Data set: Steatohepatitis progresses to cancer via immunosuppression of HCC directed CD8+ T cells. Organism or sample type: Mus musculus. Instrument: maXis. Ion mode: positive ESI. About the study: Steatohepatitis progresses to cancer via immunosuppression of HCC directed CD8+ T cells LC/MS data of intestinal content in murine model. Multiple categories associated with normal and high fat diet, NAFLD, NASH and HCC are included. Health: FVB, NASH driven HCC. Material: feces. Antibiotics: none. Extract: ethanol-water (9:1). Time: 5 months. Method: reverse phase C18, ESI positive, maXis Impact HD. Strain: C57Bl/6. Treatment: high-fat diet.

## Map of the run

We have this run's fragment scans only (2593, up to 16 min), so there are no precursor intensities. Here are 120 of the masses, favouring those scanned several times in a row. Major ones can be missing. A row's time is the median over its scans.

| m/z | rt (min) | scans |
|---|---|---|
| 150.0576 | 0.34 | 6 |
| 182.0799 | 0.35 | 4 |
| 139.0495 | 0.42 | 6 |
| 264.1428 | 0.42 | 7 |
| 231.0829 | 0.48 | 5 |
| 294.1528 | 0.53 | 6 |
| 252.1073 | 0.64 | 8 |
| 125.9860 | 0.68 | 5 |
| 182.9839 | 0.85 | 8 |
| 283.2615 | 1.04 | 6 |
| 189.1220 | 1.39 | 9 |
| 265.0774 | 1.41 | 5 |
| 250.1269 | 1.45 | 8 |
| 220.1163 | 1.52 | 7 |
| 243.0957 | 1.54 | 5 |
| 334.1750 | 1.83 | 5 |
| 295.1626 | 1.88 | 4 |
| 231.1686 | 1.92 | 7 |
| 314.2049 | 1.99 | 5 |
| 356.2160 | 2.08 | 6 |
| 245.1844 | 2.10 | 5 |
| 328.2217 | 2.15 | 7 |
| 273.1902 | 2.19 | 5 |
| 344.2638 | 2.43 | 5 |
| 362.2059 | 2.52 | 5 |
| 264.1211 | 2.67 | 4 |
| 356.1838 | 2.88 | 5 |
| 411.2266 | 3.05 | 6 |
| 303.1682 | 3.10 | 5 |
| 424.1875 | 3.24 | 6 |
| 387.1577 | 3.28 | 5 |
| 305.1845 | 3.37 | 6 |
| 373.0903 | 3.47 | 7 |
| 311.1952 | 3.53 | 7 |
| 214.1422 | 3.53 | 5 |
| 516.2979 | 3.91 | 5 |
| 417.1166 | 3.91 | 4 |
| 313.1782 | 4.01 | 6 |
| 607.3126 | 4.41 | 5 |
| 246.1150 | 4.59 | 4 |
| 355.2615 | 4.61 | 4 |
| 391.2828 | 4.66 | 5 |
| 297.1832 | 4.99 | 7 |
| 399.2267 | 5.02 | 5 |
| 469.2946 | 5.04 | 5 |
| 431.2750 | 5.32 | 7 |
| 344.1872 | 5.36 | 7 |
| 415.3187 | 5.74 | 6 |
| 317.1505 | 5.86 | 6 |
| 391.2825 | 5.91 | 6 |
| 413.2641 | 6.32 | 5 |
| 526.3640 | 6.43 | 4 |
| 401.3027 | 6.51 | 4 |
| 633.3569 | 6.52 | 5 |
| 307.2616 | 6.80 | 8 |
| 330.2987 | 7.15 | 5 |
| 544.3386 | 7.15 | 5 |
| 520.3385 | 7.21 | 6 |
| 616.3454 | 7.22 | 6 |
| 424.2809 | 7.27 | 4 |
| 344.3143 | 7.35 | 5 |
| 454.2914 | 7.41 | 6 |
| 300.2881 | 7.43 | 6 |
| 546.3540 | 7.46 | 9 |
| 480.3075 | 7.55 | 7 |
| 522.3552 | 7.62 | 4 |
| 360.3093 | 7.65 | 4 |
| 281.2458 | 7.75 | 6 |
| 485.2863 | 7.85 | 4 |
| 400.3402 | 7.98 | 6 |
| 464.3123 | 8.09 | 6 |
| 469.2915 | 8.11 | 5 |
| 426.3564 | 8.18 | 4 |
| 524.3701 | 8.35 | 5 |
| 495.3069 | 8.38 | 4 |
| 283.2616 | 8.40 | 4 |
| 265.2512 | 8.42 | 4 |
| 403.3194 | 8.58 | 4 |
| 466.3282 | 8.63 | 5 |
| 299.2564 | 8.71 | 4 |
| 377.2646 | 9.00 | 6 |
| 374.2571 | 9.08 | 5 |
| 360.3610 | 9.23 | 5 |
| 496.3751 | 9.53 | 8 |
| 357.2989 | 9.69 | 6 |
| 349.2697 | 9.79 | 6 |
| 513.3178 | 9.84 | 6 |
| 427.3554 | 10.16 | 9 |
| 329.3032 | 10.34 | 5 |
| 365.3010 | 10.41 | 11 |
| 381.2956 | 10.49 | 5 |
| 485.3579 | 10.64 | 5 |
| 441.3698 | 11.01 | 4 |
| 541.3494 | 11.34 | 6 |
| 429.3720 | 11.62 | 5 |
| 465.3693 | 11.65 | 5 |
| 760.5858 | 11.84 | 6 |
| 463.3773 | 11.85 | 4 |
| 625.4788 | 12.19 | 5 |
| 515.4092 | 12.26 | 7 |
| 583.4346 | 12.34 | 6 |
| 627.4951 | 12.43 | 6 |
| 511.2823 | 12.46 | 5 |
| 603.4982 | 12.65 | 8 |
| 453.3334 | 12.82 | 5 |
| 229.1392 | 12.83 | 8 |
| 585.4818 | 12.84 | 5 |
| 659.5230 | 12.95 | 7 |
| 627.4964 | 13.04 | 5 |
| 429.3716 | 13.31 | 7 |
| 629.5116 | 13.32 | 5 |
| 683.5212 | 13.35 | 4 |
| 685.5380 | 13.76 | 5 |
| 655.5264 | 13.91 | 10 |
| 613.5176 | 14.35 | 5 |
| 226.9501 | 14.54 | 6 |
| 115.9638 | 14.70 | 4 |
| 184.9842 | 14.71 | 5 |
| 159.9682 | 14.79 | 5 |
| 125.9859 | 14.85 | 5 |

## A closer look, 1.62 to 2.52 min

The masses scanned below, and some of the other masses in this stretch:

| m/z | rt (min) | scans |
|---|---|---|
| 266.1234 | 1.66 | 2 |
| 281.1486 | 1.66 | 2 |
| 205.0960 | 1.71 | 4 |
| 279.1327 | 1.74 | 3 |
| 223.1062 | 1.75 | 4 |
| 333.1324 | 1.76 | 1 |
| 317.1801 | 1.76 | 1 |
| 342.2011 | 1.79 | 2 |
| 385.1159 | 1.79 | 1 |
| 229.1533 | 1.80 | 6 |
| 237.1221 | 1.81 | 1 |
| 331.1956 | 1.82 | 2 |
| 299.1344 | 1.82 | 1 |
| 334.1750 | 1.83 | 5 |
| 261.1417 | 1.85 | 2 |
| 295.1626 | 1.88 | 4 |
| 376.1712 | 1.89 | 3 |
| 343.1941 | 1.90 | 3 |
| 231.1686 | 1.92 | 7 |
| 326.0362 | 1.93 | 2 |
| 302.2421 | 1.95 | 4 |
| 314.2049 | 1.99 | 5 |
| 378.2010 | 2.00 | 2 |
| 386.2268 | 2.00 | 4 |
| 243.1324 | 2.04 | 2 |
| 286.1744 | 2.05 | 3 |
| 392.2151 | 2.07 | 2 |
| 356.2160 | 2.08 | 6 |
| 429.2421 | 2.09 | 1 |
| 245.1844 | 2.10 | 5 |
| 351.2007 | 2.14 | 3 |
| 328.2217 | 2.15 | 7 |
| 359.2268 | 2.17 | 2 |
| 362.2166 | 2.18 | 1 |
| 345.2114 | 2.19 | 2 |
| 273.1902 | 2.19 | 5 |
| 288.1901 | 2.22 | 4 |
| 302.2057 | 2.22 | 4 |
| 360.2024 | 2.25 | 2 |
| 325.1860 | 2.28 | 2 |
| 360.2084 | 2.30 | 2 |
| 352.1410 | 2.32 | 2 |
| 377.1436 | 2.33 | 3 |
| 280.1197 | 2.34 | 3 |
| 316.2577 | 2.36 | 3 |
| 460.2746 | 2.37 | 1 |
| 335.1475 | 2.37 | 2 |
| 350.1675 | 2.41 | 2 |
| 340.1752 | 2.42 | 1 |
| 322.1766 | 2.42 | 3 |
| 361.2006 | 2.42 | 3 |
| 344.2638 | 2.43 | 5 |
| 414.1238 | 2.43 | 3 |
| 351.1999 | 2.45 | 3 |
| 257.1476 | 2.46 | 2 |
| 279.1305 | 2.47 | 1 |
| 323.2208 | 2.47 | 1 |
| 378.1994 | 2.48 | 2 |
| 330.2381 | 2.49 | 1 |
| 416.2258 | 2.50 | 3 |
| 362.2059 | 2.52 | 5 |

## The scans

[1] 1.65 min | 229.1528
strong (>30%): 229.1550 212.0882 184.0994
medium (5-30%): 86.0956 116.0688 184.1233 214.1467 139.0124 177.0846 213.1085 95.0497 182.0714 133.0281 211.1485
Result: The ion is C11H21N2O3+. This scan alone may not settle the call.

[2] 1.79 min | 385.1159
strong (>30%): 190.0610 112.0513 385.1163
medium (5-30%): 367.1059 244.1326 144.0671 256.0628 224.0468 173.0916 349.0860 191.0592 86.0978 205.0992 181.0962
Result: Mass differences fit H2O to 367.1059.

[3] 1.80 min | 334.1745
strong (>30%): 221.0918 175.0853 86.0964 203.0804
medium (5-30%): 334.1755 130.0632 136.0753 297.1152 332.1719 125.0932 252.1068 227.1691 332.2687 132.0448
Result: C17H24N3O4+; most likely C17H23N3O4 as [M+H]+. No structure assigned. This scan alone may not settle the call. (p = 0.86)

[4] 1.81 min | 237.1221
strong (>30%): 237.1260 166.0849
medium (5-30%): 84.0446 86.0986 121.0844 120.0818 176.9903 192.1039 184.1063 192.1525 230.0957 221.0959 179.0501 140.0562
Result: Low-mass fragments fit 121.0844 C5H13O3+, 84.0446 C4H6NO+.

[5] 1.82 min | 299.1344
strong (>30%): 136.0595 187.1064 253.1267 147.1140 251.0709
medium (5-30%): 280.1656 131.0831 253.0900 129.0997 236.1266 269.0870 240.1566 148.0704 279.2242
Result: Mass differences fit CH2O2 to 253.1267, C2H6O to 253.0900.

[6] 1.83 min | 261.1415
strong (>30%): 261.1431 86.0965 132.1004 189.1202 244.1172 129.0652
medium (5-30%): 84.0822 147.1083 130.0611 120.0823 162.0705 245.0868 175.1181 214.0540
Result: The ion is C11H21N2O5+. This scan alone may not settle the call.

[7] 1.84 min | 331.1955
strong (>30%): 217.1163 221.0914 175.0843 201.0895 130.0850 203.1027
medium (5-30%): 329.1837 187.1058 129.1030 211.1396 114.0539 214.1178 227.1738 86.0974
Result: C14H27N4O5+; most likely C14H26N4O5 as [M+H]+. No structure assigned. This scan alone may not settle the call. (p = 0.80)

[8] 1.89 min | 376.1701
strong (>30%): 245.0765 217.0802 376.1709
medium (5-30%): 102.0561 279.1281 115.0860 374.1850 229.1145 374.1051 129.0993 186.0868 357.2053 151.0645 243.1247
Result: Low-mass fragments fit 115.0860 C5H11N2O+.

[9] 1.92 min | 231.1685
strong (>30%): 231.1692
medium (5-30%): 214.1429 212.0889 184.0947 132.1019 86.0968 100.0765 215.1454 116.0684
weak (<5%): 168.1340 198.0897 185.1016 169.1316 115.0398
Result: Peaks explained: 214.1429 C11H20NO3+, 132.1019 C6H14NO2+, 86.0968 C5H12N+. C11H23N2O3+; most likely C11H22N2O3 as [M+H]+. No structure assigned. (p = 0.96). Class: Carboxylic acids and derivatives.
Possible structures for C11H22N2O3 [M+H]+ (probability): 2-(5-aminopentanoylamino)-4-methylpentanoic acid, CC(C)CC(NC(=O)CCCCN)C(=O)O (0.36); 2-(5-aminopentanoylamino)-3-methylpentanoic acid, CCC(C)C(NC(=O)CCCCN)C(=O)O (in silico) (0.03); something else (0.61)

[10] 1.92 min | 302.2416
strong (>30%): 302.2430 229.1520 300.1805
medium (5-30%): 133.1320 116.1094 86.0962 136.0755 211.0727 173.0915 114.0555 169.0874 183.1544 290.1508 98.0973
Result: Low-mass fragments fit 133.1320 C6H17N2O+, 114.0555 C5H8NO2+, 98.0973 C6H12N+, 86.0962 C5H12N+.

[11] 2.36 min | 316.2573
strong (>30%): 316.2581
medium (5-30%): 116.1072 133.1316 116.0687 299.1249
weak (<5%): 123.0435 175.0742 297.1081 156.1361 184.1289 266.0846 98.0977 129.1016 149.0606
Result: Low-mass fragments fit 133.1316 C6H17N2O+, 116.0687 C5H10NO2+.

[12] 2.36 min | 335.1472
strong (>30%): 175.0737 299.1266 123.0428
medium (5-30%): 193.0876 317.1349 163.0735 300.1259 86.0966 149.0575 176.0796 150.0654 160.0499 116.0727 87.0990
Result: Mass differences fit H2O to 317.1349, 2 H2O to 299.1266. Low-mass fragments fit 86.0966 C5H12N+.

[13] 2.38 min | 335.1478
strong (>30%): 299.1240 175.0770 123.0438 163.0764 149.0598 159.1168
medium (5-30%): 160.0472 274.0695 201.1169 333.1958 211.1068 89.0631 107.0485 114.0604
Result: Peaks explained: 299.1240 C18H19O4+, 159.1168 C12H15+, 149.0598 C9H9O2+, 123.0438 C7H7O2+. Best ion formula, uncertain: C18H23O6+.

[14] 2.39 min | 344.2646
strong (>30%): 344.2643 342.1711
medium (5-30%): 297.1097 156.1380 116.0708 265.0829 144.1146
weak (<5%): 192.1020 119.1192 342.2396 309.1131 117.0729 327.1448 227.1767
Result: Low-mass fragments fit 116.0708 C5H10NO2+.

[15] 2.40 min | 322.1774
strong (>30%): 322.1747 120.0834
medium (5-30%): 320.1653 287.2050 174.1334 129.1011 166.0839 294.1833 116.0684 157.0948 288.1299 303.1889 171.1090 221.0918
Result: Best ion formula, uncertain: C16H24N3O4+. This scan alone may not settle the call.

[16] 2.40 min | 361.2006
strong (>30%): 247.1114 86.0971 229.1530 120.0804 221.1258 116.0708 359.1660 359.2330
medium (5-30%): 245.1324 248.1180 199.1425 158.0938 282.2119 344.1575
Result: Low-mass fragments fit 120.0804 C8H10N+, 116.0708 C5H10NO2+, 86.0971 C5H12N+.

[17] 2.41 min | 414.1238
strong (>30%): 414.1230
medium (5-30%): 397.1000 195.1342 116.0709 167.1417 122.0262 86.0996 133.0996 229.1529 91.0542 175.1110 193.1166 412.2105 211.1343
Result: Tentative formulas, best first: C13H25N3O10P+ 0.25. Low-mass fragments fit 116.0709 C5H10NO2+, 91.0542 C7H7+.

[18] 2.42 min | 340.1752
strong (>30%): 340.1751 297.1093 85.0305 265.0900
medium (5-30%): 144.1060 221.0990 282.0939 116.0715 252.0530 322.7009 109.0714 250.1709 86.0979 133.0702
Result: Low-mass fragments fit 116.0715 C5H10NO2+.

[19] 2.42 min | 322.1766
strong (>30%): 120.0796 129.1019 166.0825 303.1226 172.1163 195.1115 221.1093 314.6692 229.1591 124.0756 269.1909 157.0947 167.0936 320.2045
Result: Tentative formulas, best first: C16H24N3O4+ 0.38.

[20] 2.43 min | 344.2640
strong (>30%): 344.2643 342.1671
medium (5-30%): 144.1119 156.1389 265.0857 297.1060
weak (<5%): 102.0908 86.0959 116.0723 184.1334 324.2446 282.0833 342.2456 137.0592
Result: Low-mass fragments fit 156.1389 C9H18NO+, 86.0959 C5H12N+.

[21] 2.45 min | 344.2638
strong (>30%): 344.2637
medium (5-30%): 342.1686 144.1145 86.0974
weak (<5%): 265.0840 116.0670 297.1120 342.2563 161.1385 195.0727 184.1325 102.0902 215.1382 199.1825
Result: Low-mass fragments fit 161.1385 C6H17N4O+, 86.0974 C5H12N+.

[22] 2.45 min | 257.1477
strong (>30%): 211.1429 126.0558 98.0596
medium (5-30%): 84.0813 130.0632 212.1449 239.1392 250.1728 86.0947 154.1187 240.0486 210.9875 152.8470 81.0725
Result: Best ion formula, uncertain: C12H21N2O4+. (p = 0.59) Class: Carboxylic acids and derivatives.

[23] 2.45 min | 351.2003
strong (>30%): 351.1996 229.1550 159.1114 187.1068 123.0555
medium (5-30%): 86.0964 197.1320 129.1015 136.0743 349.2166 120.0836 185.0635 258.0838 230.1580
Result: C17H27N4O4+; most likely C17H26N4O4 as [M+H]+. No structure assigned. This scan alone may not settle the call. (p = 0.72)

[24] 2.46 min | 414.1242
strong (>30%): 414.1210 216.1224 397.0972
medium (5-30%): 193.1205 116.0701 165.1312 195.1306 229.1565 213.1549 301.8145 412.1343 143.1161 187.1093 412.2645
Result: Mass differences fit NH3 to 397.0972. Low-mass fragments fit 116.0701 C5H10NO2+.

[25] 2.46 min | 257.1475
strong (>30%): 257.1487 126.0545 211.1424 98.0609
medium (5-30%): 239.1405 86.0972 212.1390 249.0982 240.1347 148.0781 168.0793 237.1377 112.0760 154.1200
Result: C12H21N2O4+; most likely C12H20N2O4 as [M+H]+. No structure assigned. (p = 0.79). Class: Carboxylic acids and derivatives.
Possible structures for C12H20N2O4 [M+H]+ (probability): CCC(C)C(NC(=O)C1CCCN1C=O)C(=O)O (in silico) (0.09); CCC(C)C(NC(=O)CN1CCCC1=O)C(=O)O (0.07); CCC(C)C(NC(=O)C1CCC(=O)N1C)C(=O)O (0.05); CC(C)CC(NC(=O)C1CCCN1C=O)C(=O)O (in silico) (0.03); something else (0.76)

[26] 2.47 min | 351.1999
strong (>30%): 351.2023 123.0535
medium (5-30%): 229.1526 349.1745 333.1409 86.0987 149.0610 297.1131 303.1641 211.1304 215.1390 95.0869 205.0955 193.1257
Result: Best ion formula, uncertain: C17H27N4O4+. This scan alone may not settle the call.

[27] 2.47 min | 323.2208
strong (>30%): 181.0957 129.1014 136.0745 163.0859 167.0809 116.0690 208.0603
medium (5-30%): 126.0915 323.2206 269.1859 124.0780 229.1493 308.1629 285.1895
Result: Mass differences fit 3 H2O to 269.1859. Low-mass fragments fit 116.0690 C5H10NO2+.

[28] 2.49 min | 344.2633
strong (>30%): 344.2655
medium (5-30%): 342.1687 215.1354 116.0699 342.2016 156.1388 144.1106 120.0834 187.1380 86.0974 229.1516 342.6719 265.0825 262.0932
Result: Low-mass fragments fit 156.1388 C9H18NO+, 144.1106 C6H14N3O+, 116.0699 C5H10NO2+, 86.0974 C5H12N+.

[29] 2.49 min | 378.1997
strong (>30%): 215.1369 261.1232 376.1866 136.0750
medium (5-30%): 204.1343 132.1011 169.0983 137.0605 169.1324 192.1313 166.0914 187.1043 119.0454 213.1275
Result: Not annotated.

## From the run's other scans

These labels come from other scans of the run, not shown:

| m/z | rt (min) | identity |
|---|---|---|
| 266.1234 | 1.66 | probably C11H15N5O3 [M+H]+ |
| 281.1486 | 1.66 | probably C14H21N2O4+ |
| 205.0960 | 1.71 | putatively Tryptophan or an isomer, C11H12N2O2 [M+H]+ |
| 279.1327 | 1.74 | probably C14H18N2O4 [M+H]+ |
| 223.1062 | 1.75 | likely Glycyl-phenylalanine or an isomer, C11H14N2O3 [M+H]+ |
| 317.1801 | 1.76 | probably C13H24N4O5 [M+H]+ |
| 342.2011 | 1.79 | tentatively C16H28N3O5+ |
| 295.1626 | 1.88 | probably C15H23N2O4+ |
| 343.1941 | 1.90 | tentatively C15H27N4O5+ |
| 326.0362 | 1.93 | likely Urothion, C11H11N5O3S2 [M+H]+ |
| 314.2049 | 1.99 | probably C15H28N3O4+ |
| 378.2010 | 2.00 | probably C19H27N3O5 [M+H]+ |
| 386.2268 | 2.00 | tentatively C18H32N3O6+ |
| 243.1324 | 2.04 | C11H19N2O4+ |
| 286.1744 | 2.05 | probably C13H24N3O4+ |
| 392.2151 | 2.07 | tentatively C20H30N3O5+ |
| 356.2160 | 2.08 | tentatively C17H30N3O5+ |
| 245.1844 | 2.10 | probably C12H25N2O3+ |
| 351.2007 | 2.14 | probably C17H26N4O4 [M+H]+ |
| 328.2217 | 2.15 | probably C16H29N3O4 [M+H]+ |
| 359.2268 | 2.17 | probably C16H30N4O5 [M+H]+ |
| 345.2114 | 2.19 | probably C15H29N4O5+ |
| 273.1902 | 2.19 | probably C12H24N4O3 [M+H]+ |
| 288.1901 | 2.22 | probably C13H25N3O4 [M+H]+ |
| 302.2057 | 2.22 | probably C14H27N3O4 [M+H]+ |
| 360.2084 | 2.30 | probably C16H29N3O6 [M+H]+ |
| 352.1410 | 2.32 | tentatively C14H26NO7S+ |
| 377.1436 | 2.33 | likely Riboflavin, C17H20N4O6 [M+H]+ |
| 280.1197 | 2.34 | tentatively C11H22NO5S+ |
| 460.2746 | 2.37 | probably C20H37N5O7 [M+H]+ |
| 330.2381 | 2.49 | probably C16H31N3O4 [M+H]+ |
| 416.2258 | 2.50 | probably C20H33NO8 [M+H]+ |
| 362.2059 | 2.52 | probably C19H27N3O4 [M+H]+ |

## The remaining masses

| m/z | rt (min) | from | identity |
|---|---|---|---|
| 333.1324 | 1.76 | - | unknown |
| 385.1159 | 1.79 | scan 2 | unknown |
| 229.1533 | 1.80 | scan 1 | probably C11H21N2O3+ |
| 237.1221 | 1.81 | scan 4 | unknown |
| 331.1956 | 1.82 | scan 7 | probably C14H26N4O5 [M+H]+ |
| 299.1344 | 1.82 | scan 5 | unknown |
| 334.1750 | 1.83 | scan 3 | probably C17H23N3O4 [M+H]+ |
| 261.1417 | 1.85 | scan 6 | probably C11H21N2O5+ |
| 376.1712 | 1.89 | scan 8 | unknown |
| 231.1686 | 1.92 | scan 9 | probably C11H22N2O3 [M+H]+ |
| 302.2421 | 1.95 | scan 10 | unknown |
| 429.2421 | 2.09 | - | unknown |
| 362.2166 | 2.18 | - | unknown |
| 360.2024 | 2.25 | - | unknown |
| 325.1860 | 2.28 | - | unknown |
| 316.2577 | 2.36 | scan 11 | unknown |
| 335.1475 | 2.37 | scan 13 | tentatively C18H23O6+ |
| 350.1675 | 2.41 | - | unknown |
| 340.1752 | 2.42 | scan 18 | unknown |
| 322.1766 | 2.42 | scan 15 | tentatively C16H24N3O4+ |
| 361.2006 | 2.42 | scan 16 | unknown |
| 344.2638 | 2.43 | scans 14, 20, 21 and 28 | unknown |
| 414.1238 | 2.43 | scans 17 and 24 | unknown |
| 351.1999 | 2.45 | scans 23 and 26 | probably C17H26N4O4 [M+H]+ |
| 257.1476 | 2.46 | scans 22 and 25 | probably C12H20N2O4 [M+H]+ |
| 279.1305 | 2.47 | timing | probably [M+Na]+ of the molecule that gives 257.1476 (C12H20N2O4) |
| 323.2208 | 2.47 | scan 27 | unknown |
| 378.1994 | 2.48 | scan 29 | unknown |

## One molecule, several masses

- At 2.46 min, 2 masses probably come from one molecule, C12H20N2O4: 257.1476 [M+H]+ and 279.1305 [M+Na]+.